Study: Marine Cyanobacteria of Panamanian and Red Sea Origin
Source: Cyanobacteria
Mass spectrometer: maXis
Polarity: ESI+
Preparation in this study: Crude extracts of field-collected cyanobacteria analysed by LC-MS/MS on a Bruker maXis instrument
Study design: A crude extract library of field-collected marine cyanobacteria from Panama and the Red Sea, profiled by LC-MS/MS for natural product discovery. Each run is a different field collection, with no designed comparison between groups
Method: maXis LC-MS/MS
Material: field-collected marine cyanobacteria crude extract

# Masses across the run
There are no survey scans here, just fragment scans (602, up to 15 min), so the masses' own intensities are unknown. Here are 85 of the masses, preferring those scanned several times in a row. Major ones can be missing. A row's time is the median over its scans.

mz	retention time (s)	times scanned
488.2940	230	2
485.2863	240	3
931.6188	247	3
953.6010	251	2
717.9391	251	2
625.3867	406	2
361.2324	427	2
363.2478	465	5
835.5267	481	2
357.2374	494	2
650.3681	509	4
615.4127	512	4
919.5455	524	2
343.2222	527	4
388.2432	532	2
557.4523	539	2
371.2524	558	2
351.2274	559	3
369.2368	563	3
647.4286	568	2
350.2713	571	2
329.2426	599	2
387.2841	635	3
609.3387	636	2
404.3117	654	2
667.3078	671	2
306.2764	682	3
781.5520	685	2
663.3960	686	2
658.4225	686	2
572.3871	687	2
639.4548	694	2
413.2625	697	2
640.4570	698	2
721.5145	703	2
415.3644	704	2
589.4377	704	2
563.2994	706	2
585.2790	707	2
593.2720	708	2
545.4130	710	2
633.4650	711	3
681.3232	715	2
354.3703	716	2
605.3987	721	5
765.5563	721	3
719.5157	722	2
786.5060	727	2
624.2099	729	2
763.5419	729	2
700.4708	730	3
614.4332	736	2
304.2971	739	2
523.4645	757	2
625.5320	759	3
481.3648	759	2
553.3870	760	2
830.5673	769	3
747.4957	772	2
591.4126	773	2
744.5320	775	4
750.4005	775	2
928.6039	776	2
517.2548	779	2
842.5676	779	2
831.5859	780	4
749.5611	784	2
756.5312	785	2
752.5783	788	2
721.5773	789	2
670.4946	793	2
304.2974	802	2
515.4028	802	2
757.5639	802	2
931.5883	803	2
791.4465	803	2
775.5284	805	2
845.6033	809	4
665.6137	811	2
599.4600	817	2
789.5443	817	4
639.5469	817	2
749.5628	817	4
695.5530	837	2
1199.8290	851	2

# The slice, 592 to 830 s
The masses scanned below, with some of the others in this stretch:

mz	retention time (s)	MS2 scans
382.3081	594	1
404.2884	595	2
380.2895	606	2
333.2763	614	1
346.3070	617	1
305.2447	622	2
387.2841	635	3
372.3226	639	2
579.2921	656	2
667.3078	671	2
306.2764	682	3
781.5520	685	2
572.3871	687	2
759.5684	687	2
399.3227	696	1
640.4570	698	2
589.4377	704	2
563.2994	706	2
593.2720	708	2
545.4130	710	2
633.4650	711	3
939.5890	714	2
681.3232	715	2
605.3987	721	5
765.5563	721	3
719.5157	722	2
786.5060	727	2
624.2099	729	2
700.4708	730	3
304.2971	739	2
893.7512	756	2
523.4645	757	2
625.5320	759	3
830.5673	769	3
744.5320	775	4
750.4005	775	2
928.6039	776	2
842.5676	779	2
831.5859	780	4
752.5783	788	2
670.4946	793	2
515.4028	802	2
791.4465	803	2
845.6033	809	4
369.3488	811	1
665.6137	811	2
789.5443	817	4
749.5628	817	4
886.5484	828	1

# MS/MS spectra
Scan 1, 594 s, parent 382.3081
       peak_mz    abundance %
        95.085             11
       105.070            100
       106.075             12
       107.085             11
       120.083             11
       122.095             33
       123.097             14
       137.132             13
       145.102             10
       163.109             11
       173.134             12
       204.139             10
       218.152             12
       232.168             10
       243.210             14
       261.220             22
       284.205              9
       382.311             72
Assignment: C26H40NO+; most likely C26H39NO as [M+H]+. No structure assigned. (p = 0.83).
Annotated peaks:
382.311 = C26H40NO+ (precursor)
261.220 = C18H29O+
243.210 = C18H27+
232.168 = C15H22NO+
218.152 = C14H20NO+
204.139 = C13H18NO+
173.134 = C13H17+
145.102 = C11H13+
137.132 = C10H17+
122.095 = C8H12N+
120.083 = C8H10N+
107.085 = C8H11+
105.070 = C8H9+
95.085 = C7H11+

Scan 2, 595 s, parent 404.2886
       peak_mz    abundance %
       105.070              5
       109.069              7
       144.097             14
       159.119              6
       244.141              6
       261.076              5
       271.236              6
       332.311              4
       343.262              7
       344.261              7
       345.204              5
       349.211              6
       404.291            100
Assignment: Appears at about the same time as scan 1, and the two masses fit one molecule, C26H39NO, as [M+H]+ there and [M+Na]+ here. That would make the ion C26H39NNaO+.

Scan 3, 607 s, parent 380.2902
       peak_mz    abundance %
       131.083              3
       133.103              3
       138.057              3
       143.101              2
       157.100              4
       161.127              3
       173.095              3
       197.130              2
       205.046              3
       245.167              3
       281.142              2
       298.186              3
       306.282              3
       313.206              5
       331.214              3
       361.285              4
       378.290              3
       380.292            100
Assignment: Best ion formula, uncertain: C24H39NNaO+. Another ion of the same compound would help confirm this.

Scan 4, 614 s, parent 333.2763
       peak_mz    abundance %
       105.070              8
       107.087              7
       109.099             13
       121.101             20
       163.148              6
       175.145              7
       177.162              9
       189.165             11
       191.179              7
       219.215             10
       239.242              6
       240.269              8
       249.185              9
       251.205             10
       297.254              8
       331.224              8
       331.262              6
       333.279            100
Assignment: Best ion formula, uncertain: C22H37O2+. (p = 0.84).
Annotated peaks:
333.279 = C22H37O2+ (precursor)
249.185 = C16H25O2+
191.179 = C14H23+
189.165 = C14H21+
177.162 = C13H21+
163.148 = C12H19+
121.101 = C9H13+
107.087 = C8H11+
105.070 = C8H9+

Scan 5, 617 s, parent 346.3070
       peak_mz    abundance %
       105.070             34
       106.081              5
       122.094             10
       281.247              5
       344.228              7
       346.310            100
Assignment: Best ion formula, uncertain: C23H40NO+. (p = 0.69).
Annotated peaks:
346.310 = C23H40NO+ (precursor)
105.070 = C8H9+

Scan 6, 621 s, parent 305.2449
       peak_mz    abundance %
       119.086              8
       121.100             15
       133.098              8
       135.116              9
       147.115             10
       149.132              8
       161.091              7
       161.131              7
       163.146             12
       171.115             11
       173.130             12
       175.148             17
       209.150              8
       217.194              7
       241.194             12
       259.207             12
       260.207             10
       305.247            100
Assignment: Best ion formula, uncertain: C20H33O2+.

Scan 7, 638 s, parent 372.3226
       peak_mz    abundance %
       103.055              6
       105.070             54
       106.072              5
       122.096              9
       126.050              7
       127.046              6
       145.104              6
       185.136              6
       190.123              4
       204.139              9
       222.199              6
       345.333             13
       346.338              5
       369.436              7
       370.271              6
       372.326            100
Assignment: Probably FA 17:1 amide of phenethylamine, C25H41NO, as [M+H]+. A better scan would help confirm this. (p = 0.71).
Annotated peaks:
372.326 = C25H42NO+ (precursor)
204.139 = C13H18NO+
190.123 = C12H16NO+
122.096 = C8H12N+
105.070 = C8H9+
103.055 = C8H7+

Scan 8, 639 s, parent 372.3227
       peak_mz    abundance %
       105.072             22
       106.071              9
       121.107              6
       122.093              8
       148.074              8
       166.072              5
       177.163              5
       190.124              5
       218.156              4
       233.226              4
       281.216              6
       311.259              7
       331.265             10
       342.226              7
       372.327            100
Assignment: Best ion formula, uncertain: C25H42NO+. A better scan would help confirm this.

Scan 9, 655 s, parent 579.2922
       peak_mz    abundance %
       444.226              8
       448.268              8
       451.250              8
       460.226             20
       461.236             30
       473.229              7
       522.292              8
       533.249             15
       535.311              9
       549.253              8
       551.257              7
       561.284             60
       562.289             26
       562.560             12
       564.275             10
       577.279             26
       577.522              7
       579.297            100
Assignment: Best ion formula, uncertain: C35H39N4O4+. A better scan would help confirm this. (p = 0.53).
Annotated peaks:
579.297 = C35H39N4O4+ (precursor)
561.284 = C35H37N4O3+
549.253 = C33H33N4O4+
535.311 = C34H39N4O2+
473.229 = C31H29N4O+
461.236 = C30H29N4O+
451.250 = C29H31N4O+
448.268 = C32H34NO+
444.226 = C27H30N3O3+

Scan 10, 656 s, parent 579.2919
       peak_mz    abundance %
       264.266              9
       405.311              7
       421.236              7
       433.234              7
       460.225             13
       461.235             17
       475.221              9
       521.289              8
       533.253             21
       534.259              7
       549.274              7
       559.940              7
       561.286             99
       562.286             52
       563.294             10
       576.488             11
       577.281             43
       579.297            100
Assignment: Best ion formula, uncertain: C35H39N4O4+. A better scan would help confirm this. (p = 0.58).
Annotated peaks:
579.297 = C35H39N4O4+ (precursor)
561.286 = C35H37N4O3+
533.253 = C33H33N4O3+
521.289 = C33H37N4O2+
475.221 = C33H31O3+
461.235 = C30H29N4O+

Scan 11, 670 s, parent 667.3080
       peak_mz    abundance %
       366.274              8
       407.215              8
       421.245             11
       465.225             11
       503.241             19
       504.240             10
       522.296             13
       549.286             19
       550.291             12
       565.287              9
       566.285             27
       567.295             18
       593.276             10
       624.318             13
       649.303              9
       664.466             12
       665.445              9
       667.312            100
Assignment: C38H43N4O7+; most likely C38H42N4O7 as [M+H]+. No structure assigned. A better scan would help confirm this. (p = 0.87).
Annotated peaks:
667.312 = C38H43N4O7+ (precursor)
649.303 = C38H41N4O6+
593.276 = C35H37N4O5+
567.295 = C34H39N4O4+
Structure candidates for C38H42N4O7 [M+H]+, most likely first:
C=Cc1c(C)c2cc3nc(c4c5nc(cc6[nH]c(cc1[nH]2)c(C)c6CC)C(C)=C5C(=O)OC4(O)C(=O)OCC)C(CCC(=O)OCC)C3C 0.36
COC(=O)CCC1=C(C)C2=NC1=CC1=NC(=Cc3[nH]c(c(=C(C)O)c3C)=CC3=NC(=C2)C(CCC(=O)OC)=C3C)C(C)=C1CCC(=O)OC 0.05
CCOC(=O)CC(O)=c1c(C)c2[nH]c1=CC1=NC(=CC3=NC(=CC4=NC(=C2)C(C)=C4CCC(=O)OC)C(CCC(=O)OC)=C3C)C(C)=C1C 0.03
none of these 0.56

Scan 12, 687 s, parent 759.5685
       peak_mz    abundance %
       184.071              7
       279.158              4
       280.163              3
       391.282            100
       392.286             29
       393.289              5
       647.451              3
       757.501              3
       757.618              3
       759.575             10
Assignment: Best ion formula, uncertain: C44H80NaO8+. (p = 0.78)

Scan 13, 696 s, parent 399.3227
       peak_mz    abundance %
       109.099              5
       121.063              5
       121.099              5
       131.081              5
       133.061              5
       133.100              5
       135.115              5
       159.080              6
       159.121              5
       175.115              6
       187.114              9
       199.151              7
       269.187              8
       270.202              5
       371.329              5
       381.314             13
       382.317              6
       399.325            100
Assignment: Best ion formula, uncertain: C27H43O2+.

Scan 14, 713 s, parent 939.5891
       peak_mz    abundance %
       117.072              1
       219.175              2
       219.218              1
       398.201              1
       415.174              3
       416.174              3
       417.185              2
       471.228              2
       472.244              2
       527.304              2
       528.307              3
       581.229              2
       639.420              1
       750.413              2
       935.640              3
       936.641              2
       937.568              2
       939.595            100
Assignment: C56H84NaO10+; most likely C56H84O10 as [M+Na]+. No structure assigned. A better scan would help confirm this. (p = 0.75).
Annotated peaks:
939.595 = C56H84NaO10+ (precursor)
581.229 = C30H38NaO10+
219.175 = C15H23O+
Structure candidates for C56H84O10 [M+Na]+, most likely first:
CC(C)(C)c1cc(CCC(=O)OCC(CO)(COC(=O)CCc2cc(C(C)(C)C)c(O)c(C(C)(C)C)c2)COC(=O)CCc2cc(C(C)(C)C)c(O)c(C(C)(C)C)c2)cc(C(C)(C)C)c1O 0.31
COCC(COC(=O)CCc1cc(C(C)C)c(O)c(C(C)(C)C)c1)(COC(=O)CCc1cc(C(C)(C)C)c(O)c(C(C)(C)C)c1)COC(=O)CCc1cc(C(C)(C)C)c(O)c(C(C)(C)C)c1 0.05
none of these 0.64

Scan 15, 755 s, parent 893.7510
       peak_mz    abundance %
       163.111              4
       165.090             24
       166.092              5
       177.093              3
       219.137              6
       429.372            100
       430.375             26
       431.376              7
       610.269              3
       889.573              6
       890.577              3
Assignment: Best ion formula, uncertain: C58H101O6+. (p = 0.62).
Annotated peaks:
429.372 = C29H49O2+
219.137 = C14H19O2+
165.090 = C10H13O2+

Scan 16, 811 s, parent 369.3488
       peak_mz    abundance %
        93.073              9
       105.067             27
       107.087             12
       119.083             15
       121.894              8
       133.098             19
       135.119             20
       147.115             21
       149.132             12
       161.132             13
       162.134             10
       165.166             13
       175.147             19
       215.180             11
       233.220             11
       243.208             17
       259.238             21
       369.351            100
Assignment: Best ion formula, uncertain: C27H45+.

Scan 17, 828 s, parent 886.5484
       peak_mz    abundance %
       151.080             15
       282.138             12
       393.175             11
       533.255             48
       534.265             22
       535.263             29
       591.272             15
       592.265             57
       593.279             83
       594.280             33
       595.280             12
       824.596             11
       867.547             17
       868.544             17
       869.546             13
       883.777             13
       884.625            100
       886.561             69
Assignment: Best ion formula, uncertain: C55H73N4O6+. The selected precursor is its M+1 isotope peak. (p = 0.64)

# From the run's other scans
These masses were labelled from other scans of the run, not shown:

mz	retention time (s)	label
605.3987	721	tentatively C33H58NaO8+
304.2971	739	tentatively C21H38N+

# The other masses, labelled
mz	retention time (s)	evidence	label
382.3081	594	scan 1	probably C26H39NO [M+H]+
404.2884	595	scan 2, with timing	probably [M+Na]+ of the molecule that gives 382.3081 (C26H39NO)
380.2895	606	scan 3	tentatively C24H39NNaO+
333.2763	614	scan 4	tentatively C22H37O2+
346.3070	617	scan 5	tentatively C23H40NO+
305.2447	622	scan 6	tentatively C20H33O2+
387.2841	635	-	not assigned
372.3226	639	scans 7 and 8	likely FA 17:1 amide of phenethylamine, C25H41NO [M+H]+
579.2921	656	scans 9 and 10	tentatively C35H39N4O4+
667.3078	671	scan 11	probably C38H42N4O7 [M+H]+
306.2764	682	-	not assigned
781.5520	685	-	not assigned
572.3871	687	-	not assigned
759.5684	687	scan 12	tentatively C44H80NaO8+
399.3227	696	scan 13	tentatively C27H43O2+
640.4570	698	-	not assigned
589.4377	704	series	likely a PEG-type polymer or detergent, one of a series 44.026 Da apart in neutral mass
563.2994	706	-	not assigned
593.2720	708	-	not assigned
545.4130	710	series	likely a PEG-type polymer or detergent, one of a series 44.026 Da apart in neutral mass
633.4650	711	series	likely a PEG-type polymer or detergent, one of a series 44.026 Da apart in neutral mass
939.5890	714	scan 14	probably C56H84O10 [M+Na]+
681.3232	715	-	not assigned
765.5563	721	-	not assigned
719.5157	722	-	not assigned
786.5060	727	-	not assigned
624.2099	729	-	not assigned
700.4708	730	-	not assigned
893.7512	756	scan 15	tentatively C58H101O6+
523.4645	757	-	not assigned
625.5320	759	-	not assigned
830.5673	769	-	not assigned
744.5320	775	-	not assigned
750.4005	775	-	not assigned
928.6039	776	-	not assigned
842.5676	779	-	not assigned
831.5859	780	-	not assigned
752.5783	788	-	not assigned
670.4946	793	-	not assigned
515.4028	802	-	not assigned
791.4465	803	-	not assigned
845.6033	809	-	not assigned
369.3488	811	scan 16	tentatively C27H45+
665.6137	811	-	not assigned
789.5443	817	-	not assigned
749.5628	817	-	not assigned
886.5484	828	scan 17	perhaps an isotope peak of C55H73N4O6+

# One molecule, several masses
- At 594 s, 2 masses probably come from one molecule, C26H39NO: 382.3081 [M+H]+ and 404.2884 [M+Na]+.